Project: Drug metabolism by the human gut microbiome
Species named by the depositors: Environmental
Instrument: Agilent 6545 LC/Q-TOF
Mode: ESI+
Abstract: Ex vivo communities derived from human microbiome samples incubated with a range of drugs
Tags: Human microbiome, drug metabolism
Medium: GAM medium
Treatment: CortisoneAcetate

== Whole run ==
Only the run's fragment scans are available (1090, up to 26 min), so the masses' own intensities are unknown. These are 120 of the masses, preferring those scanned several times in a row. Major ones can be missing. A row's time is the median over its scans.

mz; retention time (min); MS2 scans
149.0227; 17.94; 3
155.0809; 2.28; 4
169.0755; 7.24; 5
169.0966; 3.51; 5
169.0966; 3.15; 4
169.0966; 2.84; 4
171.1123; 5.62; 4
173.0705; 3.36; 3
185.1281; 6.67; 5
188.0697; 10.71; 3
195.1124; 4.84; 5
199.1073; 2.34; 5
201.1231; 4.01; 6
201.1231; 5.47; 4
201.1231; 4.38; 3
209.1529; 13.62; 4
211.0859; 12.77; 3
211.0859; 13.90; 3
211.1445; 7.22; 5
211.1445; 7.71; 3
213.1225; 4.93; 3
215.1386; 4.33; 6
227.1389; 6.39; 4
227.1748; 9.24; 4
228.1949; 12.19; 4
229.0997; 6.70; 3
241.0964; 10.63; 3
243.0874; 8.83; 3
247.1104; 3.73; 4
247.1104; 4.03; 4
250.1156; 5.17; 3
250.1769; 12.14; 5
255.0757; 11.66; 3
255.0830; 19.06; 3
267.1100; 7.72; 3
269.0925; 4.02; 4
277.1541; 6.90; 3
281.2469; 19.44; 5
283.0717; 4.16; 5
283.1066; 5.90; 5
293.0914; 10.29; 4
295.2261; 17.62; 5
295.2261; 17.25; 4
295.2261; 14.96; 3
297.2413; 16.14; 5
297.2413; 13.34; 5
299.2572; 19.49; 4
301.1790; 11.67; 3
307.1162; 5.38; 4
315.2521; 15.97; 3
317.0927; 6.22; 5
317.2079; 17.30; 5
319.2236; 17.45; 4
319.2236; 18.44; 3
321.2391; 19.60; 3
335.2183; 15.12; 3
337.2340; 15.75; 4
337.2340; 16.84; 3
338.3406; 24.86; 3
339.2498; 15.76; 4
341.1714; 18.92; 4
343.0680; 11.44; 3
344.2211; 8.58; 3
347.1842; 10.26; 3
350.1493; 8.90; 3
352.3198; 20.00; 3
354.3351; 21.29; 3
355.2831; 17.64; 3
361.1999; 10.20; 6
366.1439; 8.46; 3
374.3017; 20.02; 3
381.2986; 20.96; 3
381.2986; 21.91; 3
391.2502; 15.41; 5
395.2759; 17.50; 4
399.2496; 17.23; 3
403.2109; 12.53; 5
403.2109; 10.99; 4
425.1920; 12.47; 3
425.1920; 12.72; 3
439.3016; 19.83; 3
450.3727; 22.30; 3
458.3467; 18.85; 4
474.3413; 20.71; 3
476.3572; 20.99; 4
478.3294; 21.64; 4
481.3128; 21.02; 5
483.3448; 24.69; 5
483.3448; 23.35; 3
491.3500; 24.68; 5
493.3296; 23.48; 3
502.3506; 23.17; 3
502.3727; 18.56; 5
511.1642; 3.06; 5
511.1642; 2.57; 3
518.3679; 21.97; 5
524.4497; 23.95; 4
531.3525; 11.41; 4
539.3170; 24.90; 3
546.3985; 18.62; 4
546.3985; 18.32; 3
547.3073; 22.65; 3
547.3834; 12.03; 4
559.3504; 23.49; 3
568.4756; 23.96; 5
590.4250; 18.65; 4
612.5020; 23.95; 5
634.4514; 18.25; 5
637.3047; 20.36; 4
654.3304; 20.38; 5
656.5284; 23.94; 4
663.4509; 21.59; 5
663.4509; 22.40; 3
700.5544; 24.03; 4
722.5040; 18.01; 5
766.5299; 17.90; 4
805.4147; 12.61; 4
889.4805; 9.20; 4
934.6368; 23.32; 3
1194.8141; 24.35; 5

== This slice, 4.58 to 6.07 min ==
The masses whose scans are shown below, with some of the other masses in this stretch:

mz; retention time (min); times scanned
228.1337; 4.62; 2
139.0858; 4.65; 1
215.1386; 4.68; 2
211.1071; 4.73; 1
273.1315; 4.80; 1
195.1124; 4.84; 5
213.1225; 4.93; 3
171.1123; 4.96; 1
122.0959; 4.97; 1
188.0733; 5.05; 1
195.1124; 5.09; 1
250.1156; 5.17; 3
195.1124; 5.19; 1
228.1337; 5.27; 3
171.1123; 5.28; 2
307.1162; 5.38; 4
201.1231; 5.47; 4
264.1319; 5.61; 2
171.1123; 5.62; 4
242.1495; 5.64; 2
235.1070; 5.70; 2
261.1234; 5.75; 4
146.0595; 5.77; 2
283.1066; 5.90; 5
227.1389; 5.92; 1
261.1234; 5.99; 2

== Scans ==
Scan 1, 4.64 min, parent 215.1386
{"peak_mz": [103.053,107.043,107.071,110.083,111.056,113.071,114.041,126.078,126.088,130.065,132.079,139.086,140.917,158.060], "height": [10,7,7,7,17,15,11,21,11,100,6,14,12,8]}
Composition C10H19N2O3+; not identified further.
Structure candidates for C10H18N2O3 [M+H]+, most likely first:
- Dethiobiotin, CC1NC(=O)NC1CCCCCC(=O)O, p=0.11
- none of these, p=0.89
Fragment ions:
- m/z 103.053 C8H7+
- m/z 107.043 C2H7N2O3+ loss of C8H12
- m/z 107.071 C4H11O3+ loss of C6H8N2
- m/z 113.071 C5H9N2O+ loss of C5H10O2
- m/z 130.065 C9H8N+
- m/z 132.079 C9H10N+
- m/z 139.086 C7H11N2O+ loss of C3H8O2

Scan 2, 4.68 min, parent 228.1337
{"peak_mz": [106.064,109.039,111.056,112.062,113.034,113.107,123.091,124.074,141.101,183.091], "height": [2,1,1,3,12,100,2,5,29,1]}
C10H18N3O3+; most likely C10H17N3O3 as [M+H]+. No structure assigned.
Structure candidates for C10H17N3O3 [M+H]+, most likely first:
- CC(C)CC1NC(=O)C(CC(N)=O)NC1=O, p=0.10
- Cordycedipeptide A, CCC(C)C1NC(=O)C(CC(N)=O)NC1=O, p=0.08
- none of these, p=0.82
Fragment ions:
- m/z 113.034 C4H5N2O2+ loss of C6H13NO
- m/z 113.107 C6H13N2+ loss of C4H5NO3
- m/z 124.074 C7H10NO+ loss of C3H8N2O2
- m/z 141.101 C7H13N2O+ loss of C3H5NO2

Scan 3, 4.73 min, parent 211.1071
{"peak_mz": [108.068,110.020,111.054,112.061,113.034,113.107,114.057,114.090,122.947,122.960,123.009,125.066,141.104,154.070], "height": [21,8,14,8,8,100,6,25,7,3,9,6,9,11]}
C10H15N2O3+; most likely C10H14N2O3 as [M+H]+. No structure assigned.
Fragment ions:
- m/z 108.068 C6H8N2+•
- m/z 111.054 C5H7N2O+ loss of C5H8O2
- m/z 113.034 C4H5N2O2+ loss of C6H10O
- m/z 113.107 C6H13N2+ loss of C4H2O3
- m/z 114.090 C6H12NO+ loss of C4H3NO2

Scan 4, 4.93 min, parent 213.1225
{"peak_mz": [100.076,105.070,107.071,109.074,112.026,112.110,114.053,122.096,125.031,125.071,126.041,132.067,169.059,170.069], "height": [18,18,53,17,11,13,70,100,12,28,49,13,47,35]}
C10H17N2O3+; most likely C10H16N2O3 as [M+H]+. No structure assigned.
Fragment ions:
- m/z 100.076 C5H10NO+ loss of C5H7NO2
- m/z 105.070 C8H9+ loss of C2H8N2O3
- m/z 107.071 C7H9N+•
- m/z 112.026 C4H4N2O2+•
- m/z 112.110 C7H14N+ loss of C3H3NO3
- m/z 114.053 C5H8NO2+ loss of C5H9NO
- m/z 122.096 C8H12N+ loss of C2H5NO3
- m/z 125.071 C6H9N2O+ loss of C4H8O2
- m/z 126.041 C5H6N2O2+•
- m/z 132.067 C8H8N2+•
- m/z 169.059 C7H9N2O3+ loss of C3H8
- m/z 170.069 C7H10N2O3+•

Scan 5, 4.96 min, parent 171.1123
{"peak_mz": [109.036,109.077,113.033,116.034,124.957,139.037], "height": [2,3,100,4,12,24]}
C8H15N2O2+; most likely C8H14N2O2 as [M+H]+. No structure assigned. This scan alone may not settle the call.
Fragment ions:
- m/z 113.033 C4H5N2O2+ loss of C4H10

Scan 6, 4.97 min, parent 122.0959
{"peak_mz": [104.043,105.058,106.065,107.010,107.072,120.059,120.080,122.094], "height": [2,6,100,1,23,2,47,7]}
[M+H]+ of C8H11N; a weak lead is N,N-Dimethylaniline, CN(C)c1ccccc1 or something close to it. Class: Pyridines and derivatives.
Structure candidates for C8H11N [M+H]+, most likely first:
- N,N-Dimethylaniline, CN(C)c1ccccc1, p=0.14
- 2,4,6-Trimethylpyridine, Cc1cc(C)nc(C)c1, p=0.05
- none of these, p=0.81
Fragment ions:
- m/z 106.065 C7H8N+ loss of CH4
- m/z 107.072 C7H9N+•

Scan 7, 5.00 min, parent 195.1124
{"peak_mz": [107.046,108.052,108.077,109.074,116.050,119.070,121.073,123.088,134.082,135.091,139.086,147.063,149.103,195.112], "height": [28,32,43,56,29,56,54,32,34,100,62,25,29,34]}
C10H15N2O2+; most likely C10H14N2O2 as [M+H]+. No structure assigned. Much of the strong signal is not assigned to this ion.

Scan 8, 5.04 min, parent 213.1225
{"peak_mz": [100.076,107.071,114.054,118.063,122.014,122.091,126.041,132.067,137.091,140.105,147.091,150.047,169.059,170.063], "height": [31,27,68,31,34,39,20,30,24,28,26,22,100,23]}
C10H17N2O3+; most likely C10H16N2O3 as [M+H]+. No structure assigned. This scan alone may not settle the call.
Fragment ions:
- m/z 100.076 C5H10NO+ loss of C5H7NO2
- m/z 114.054 C5H8NO2+ loss of C5H9NO
- m/z 118.063 C8H8N+
- m/z 126.041 C5H6N2O2+•
- m/z 132.067 C8H8N2+•
- m/z 137.091 C4H13N2O3+ loss of C6H4
- m/z 140.105 C8H14NO+ loss of C2H3NO2
- m/z 147.091 C9H11N2+
- m/z 169.059 C7H9N2O3+ loss of C3H8

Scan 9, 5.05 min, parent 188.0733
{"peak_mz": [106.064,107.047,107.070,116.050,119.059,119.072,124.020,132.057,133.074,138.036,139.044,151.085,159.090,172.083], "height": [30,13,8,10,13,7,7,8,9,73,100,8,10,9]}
Tentative composition C8H14NO2S+.
Fragment ions:
- m/z 106.064 C7H8N+
- m/z 124.020 C6H6NS+
- m/z 138.036 C7H8NS+
- m/z 139.044 C7H9NS+•

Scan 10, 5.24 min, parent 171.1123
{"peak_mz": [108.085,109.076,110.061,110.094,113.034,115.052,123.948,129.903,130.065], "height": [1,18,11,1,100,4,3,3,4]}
C8H15N2O2+; most likely C8H14N2O2 as [M+H]+. No structure assigned.
Structure candidates for C8H14N2O2 [M+H]+, most likely first:
- 3-methoxy-5-propan-2-yl-2,5-dihydro-1H-pyrazin-6-one, COC1=NC(C(C)C)C(=O)NC1, p=0.10
- 2-methyl-5-propan-2-yl-2,5-dihydropyrazine-3,6-diol, CC1N=C(O)C(C(C)C)N=C1O, p=0.09
- none of these, p=0.81
Fragment ions:
- m/z 109.076 C6H9N2+ loss of C2H6O2
- m/z 113.034 C4H5N2O2+ loss of C4H10

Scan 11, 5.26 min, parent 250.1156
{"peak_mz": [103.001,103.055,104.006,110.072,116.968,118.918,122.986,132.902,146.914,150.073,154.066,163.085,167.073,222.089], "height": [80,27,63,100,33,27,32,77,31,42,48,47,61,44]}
Tentative composition C10H17N3NaO3+. Another ion of the same compound would help confirm this. Much of the strong signal is not assigned to this ion.

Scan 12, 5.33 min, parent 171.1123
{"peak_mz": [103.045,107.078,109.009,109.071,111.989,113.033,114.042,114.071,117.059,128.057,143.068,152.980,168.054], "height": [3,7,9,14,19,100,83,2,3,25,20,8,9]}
C8H15N2O2+; most likely C8H14N2O2 as [M+H]+. No structure assigned.
Fragment ions:
- m/z 113.033 C4H5N2O2+ loss of C4H10

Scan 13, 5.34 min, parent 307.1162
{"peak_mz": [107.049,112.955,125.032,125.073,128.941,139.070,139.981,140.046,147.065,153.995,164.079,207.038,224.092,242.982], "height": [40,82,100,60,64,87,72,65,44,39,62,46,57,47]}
Tentative composition C15H16N4NaO2+. Another ion of the same compound would help confirm this.

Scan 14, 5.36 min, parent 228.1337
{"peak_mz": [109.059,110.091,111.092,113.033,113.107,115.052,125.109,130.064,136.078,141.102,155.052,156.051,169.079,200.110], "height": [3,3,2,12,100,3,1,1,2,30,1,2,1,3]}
C10H18N3O3+; most likely C10H17N3O3 as [M+H]+. No structure assigned.
Structure candidates for C10H17N3O3 [M+H]+, most likely first:
- CC(C)CC1NC(=O)C(CC(N)=O)NC1=O, p=0.10
- Cordycedipeptide A, CCC(C)C1NC(=O)C(CC(N)=O)NC1=O, p=0.08
- none of these, p=0.82
Fragment ions:
- m/z 113.033 C4H5N2O2+ loss of C6H13NO
- m/z 113.107 C6H13N2+ loss of C4H5NO3
- m/z 141.102 C7H13N2O+ loss of C3H5NO2

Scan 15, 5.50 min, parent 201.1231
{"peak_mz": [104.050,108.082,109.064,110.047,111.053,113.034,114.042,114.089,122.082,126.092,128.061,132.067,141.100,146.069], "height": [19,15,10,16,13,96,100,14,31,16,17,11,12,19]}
C9H17N2O3+; most likely C9H16N2O3 as [M+H]+. No structure assigned.
Fragment ions:
- m/z 109.064 C7H9O+ loss of C2H8N2O2
- m/z 110.047 C5H6N2O+•
- m/z 113.034 C4H5N2O2+ loss of C5H12O
- m/z 122.082 C7H10N2+•
- m/z 126.092 C7H12NO+ loss of C2H5NO2
- m/z 132.067 C8H8N2+•

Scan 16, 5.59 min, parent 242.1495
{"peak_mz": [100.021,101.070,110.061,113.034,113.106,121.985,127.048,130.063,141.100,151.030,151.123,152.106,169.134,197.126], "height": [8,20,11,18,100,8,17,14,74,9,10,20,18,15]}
Formula candidates: C11H20N3O3+, score 0.56. Top candidate: [M+H]+ of C11H19N3O3. Under C11H20N3O3+: fragments: 197.126 C10H17N2O2+, 169.134 C9H17N2O+, 152.106 C9H14NO+, 151.123 C9H15N2+, 141.100 C7H13N2O+, 113.106 C6H13N2+, 113.034 C4H5N2O2+, 101.070 C4H9N2O+. Losses from the precursor: CH3NO to 197.126, C5H7NO3 to 113.106.

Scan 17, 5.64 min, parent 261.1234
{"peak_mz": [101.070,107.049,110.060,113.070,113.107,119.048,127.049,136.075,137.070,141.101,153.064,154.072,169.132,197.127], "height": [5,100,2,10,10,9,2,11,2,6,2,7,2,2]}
Level 3: C14H16N2O3 | [M+H]+ | cyclo(tyrosyl-prolyl) or isomer | O=C1NC(Cc2ccc(O)cc2)C(=O)N2CCCC12.
Fragment ions:
- m/z 107.049 C7H7O+ loss of C7H10N2O2
- m/z 110.060 C6H8NO+ loss of C8H9NO2
- m/z 113.070 C5H9N2O+ loss of C9H8O2
- m/z 119.048 C8H7O+ loss of C6H10N2O2
- m/z 136.075 C8H10NO+ loss of C6H7NO2
- m/z 153.064 C7H9N2O2+ loss of C7H8O

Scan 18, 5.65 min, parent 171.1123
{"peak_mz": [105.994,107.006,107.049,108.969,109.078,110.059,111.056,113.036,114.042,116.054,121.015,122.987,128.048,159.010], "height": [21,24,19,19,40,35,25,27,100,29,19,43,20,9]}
Composition C8H15N2O2+; not identified further.

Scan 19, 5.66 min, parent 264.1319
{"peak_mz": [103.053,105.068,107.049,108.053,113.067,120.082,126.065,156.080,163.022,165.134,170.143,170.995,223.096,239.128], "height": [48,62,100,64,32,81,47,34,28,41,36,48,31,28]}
Low-mass fragments fit 126.065 C5H8N3O+, 103.053 C8H7+.

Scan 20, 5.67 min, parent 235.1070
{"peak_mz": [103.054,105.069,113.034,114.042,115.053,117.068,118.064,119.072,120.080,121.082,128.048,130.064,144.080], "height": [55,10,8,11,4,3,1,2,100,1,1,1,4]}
C12H15N2O3+; most likely C12H14N2O3 as [M+H]+. No structure assigned.
Structure candidates for C12H14N2O3 [M+H]+, most likely first:
- CYCLO(-PHE-SER), O=C1NC(Cc2ccccc2)C(=O)NC1CO, p=0.43
- 6-benzyl-3-hydroxy-3-methylpiperazine-2,5-dione, CC1(O)NC(=O)C(Cc2ccccc2)NC1=O, p=0.06
- NC(CO)C1=NC(Cc2ccccc2)C(=O)O1 (in silico), p=0.03
- none of these, p=0.48
Fragment ions:
- m/z 103.054 C8H7+ loss of C4H8N2O3
- m/z 105.069 C8H9+ loss of C4H6N2O3
- m/z 113.034 C4H5N2O2+ loss of C8H10O
- m/z 120.080 C8H10N+ loss of C4H5NO3

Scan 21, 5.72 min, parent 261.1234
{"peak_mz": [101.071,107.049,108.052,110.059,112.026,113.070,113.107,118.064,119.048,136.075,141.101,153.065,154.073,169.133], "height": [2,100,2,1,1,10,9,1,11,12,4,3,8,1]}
Formula C14H16N2O3, ion [M+H]+. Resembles cyclo(tyrosyl-prolyl) (O=C1NC(Cc2ccc(O)cc2)C(=O)N2CCCC12) but not peak for peak; possibly an isomer.
Fragment ions:
- m/z 107.049 C7H7O+ loss of C7H10N2O2
- m/z 110.059 C6H8NO+ loss of C8H9NO2
- m/z 113.070 C5H9N2O+ loss of C9H8O2
- m/z 118.064 C8H8N+ loss of C6H9NO3
- m/z 119.048 C8H7O+ loss of C6H10N2O2
- m/z 136.075 C8H10NO+ loss of C6H7NO2
- m/z 153.065 C7H9N2O2+ loss of C7H8O

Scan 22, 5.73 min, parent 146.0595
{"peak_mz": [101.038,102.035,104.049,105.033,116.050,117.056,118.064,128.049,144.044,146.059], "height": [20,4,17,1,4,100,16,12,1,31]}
Composition C9H8NO+; not identified further.
Fragment ions:
- m/z 101.038 C8H5+ loss of CH3NO
- m/z 104.049 C7H6N+ loss of C2H2O
- m/z 117.056 C8H7N+•
- m/z 118.064 C8H8N+ loss of CO
- m/z 128.049 C9H6N+ loss of H2O
- m/z 146.059 precursor

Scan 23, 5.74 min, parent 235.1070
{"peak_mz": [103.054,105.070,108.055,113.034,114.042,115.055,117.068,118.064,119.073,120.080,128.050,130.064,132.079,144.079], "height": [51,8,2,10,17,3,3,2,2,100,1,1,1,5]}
C12H15N2O3+; most likely C12H14N2O3 as [M+H]+. No structure assigned.
Structure candidates for C12H14N2O3 [M+H]+, most likely first:
- CYCLO(-PHE-SER), O=C1NC(Cc2ccccc2)C(=O)NC1CO, p=0.43
- 6-benzyl-3-hydroxy-3-methylpiperazine-2,5-dione, CC1(O)NC(=O)C(Cc2ccccc2)NC1=O, p=0.06
- NC(CO)C1=NC(Cc2ccccc2)C(=O)O1 (in silico), p=0.03
- none of these, p=0.48
Fragment ions:
- m/z 103.054 C8H7+ loss of C4H8N2O3
- m/z 105.070 C8H9+ loss of C4H6N2O3
- m/z 113.034 C4H5N2O2+ loss of C8H10O
- m/z 120.080 C8H10N+ loss of C4H5NO3
- m/z 144.079 C10H10N+ loss of C2H5NO3

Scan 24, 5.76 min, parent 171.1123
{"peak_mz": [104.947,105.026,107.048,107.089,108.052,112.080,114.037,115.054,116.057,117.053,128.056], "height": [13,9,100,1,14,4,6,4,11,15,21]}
C8H15N2O2+; most likely C8H14N2O2 as [M+H]+. No structure assigned.
Fragment ions:
- m/z 107.048 C7H7O+

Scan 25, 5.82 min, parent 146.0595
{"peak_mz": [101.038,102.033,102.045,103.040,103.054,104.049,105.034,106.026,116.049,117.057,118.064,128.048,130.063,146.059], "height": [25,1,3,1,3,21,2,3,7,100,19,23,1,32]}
Composition C9H8NO+; not identified further.
Fragment ions:
- m/z 101.038 C8H5+ loss of CH3NO
- m/z 104.049 C7H6N+ loss of C2H2O
- m/z 116.049 C8H6N+ loss of CH2O
- m/z 117.057 C8H7N+•
- m/z 118.064 C8H8N+ loss of CO
- m/z 128.048 C9H6N+ loss of H2O
- m/z 146.059 precursor

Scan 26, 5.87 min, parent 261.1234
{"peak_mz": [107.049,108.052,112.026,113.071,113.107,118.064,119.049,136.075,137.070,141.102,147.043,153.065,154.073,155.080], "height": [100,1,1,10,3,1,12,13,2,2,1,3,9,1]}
C14H16N2O3, [M+H]+: cyclo(tyrosyl-prolyl) or an isomer (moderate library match). O=C1NC(Cc2ccc(O)cc2)C(=O)N2CCCC12.
Fragment ions:
- m/z 107.049 C7H7O+ loss of C7H10N2O2
- m/z 113.071 C5H9N2O+ loss of C9H8O2
- m/z 118.064 C8H8N+ loss of C6H9NO3
- m/z 119.049 C8H7O+ loss of C6H10N2O2
- m/z 136.075 C8H10NO+ loss of C6H7NO2
- m/z 147.043 C9H7O2+ loss of C5H10N2O
- m/z 153.065 C7H9N2O2+ loss of C7H8O
- m/z 155.080 C7H11N2O2+ loss of C7H6O

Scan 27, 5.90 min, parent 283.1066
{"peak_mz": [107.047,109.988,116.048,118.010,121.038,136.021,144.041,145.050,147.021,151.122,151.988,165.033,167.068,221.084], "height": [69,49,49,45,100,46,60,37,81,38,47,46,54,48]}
Likely cyclo(tyrosyl-prolyl), O=C1NC(Cc2ccc(O)cc2)C(=O)N2CCCC12 or a close isomer (C14H16N2O3, [M+Na]+). Another ion of the same compound would help confirm this.
Fragment ions:
- m/z 107.047 C5H8NaO+ loss of C9H8N2O2
- m/z 116.048 C8H6N+ loss of C6H10NNaO3
- m/z 121.038 C6H5N2O+ loss of C8H11NaO2
- m/z 144.041 C7H7NNaO+ loss of C7H9NO2
- m/z 145.050 C7H8NNaO+•
- m/z 167.068 C9H11O3+ loss of C5H5N2Na

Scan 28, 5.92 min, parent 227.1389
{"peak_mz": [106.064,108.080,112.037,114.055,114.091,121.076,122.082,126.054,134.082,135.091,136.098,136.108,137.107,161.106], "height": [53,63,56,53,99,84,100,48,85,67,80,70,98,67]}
Tentative composition C11H19N2O3+.
Fragment ions:
- m/z 106.064 C7H8N+ loss of C4H11NO3
- m/z 108.080 C7H10N+ loss of C4H9NO3
- m/z 114.055 C5H8NO2+ loss of C6H11NO
- m/z 114.091 C6H12NO+ loss of C5H7NO2
- m/z 121.076 C7H9N2+ loss of C4H10O3
- m/z 126.054 C6H8NO2+ loss of C5H11NO
- m/z 134.082 C8H10N2+•
- m/z 135.091 C8H11N2+ loss of C3H8O3
- m/z 136.098 C8H12N2+•
- m/z 137.107 C8H13N2+ loss of C3H6O3
- m/z 161.106 C10H13N2+

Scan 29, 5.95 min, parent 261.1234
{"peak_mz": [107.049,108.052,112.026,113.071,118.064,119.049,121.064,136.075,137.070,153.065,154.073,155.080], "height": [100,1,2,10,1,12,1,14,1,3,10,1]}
[M+H]+ of C14H16N2O3. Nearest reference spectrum cyclo(tyrosyl-prolyl), O=C1NC(Cc2ccc(O)cc2)C(=O)N2CCCC12; the fit is partial, so an isomer is as likely.
Fragment ions:
- m/z 107.049 C7H7O+ loss of C7H10N2O2
- m/z 113.071 C5H9N2O+ loss of C9H8O2
- m/z 118.064 C8H8N+ loss of C6H9NO3
- m/z 119.049 C8H7O+ loss of C6H10N2O2
- m/z 121.064 C8H9O+ loss of C6H8N2O2
- m/z 136.075 C8H10NO+ loss of C6H7NO2
- m/z 153.065 C7H9N2O2+ loss of C7H8O
- m/z 155.080 C7H11N2O2+ loss of C7H6O

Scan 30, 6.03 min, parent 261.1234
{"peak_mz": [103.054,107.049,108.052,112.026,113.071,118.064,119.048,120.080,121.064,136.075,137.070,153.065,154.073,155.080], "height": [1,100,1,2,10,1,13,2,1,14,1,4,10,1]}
C14H16N2O3, [M+H]+: cyclo(tyrosyl-prolyl) or an isomer (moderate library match). O=C1NC(Cc2ccc(O)cc2)C(=O)N2CCCC12.
Fragment ions:
- m/z 107.049 C7H7O+ loss of C7H10N2O2
- m/z 113.071 C5H9N2O+ loss of C9H8O2
- m/z 118.064 C8H8N+ loss of C6H9NO3
- m/z 119.048 C8H7O+ loss of C6H10N2O2
- m/z 136.075 C8H10NO+ loss of C6H7NO2
- m/z 153.065 C7H9N2O2+ loss of C7H8O
- m/z 154.073 C7H10N2O2+•
- m/z 155.080 C7H11N2O2+ loss of C7H6O

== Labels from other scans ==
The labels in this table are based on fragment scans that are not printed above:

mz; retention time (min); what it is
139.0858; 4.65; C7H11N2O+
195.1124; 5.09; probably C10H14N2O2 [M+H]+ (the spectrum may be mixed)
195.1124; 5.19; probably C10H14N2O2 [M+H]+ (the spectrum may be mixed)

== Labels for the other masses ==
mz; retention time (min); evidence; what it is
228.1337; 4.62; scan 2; probably C10H17N3O3 [M+H]+
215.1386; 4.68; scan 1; C10H19N2O3+
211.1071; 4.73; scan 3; probably C10H14N2O3 [M+H]+
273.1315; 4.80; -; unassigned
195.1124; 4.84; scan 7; probably C10H14N2O2 [M+H]+ (the spectrum may be mixed)
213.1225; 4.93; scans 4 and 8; probably C10H16N2O3 [M+H]+
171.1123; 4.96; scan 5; probably C8H14N2O2 [M+H]+
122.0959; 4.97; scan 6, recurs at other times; tentatively N,N-Dimethylaniline or an isomer, C8H11N [M+H]+, usually a lab contaminant (perhaps background, or a peak's tail)
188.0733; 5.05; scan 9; tentatively C8H14NO2S+
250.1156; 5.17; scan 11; tentatively C10H17N3NaO3+ (the spectrum may be mixed)
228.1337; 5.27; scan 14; probably C10H17N3O3 [M+H]+
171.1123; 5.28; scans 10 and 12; probably C8H14N2O2 [M+H]+
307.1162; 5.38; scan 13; tentatively C15H16N4NaO2+
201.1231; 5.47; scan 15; probably C9H16N2O3 [M+H]+
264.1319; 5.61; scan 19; unassigned
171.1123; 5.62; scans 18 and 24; probably C8H14N2O2 [M+H]+
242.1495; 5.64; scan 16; unassigned
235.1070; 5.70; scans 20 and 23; probably C12H14N2O3 [M+H]+
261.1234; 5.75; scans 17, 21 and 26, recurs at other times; tentatively cyclo(tyrosyl-prolyl) or an isomer, C14H16N2O3 [M+H]+ (perhaps background, or a peak's tail)
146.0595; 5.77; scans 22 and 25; C9H8NO+
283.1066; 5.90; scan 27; likely cyclo(tyrosyl-prolyl) or an isomer, C14H16N2O3 [M+Na]+
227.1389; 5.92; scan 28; tentatively C11H19N2O3+
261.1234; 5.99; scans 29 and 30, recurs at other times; tentatively cyclo(tyrosyl-prolyl) or an isomer, C14H16N2O3 [M+H]+ (perhaps background, or a peak's tail)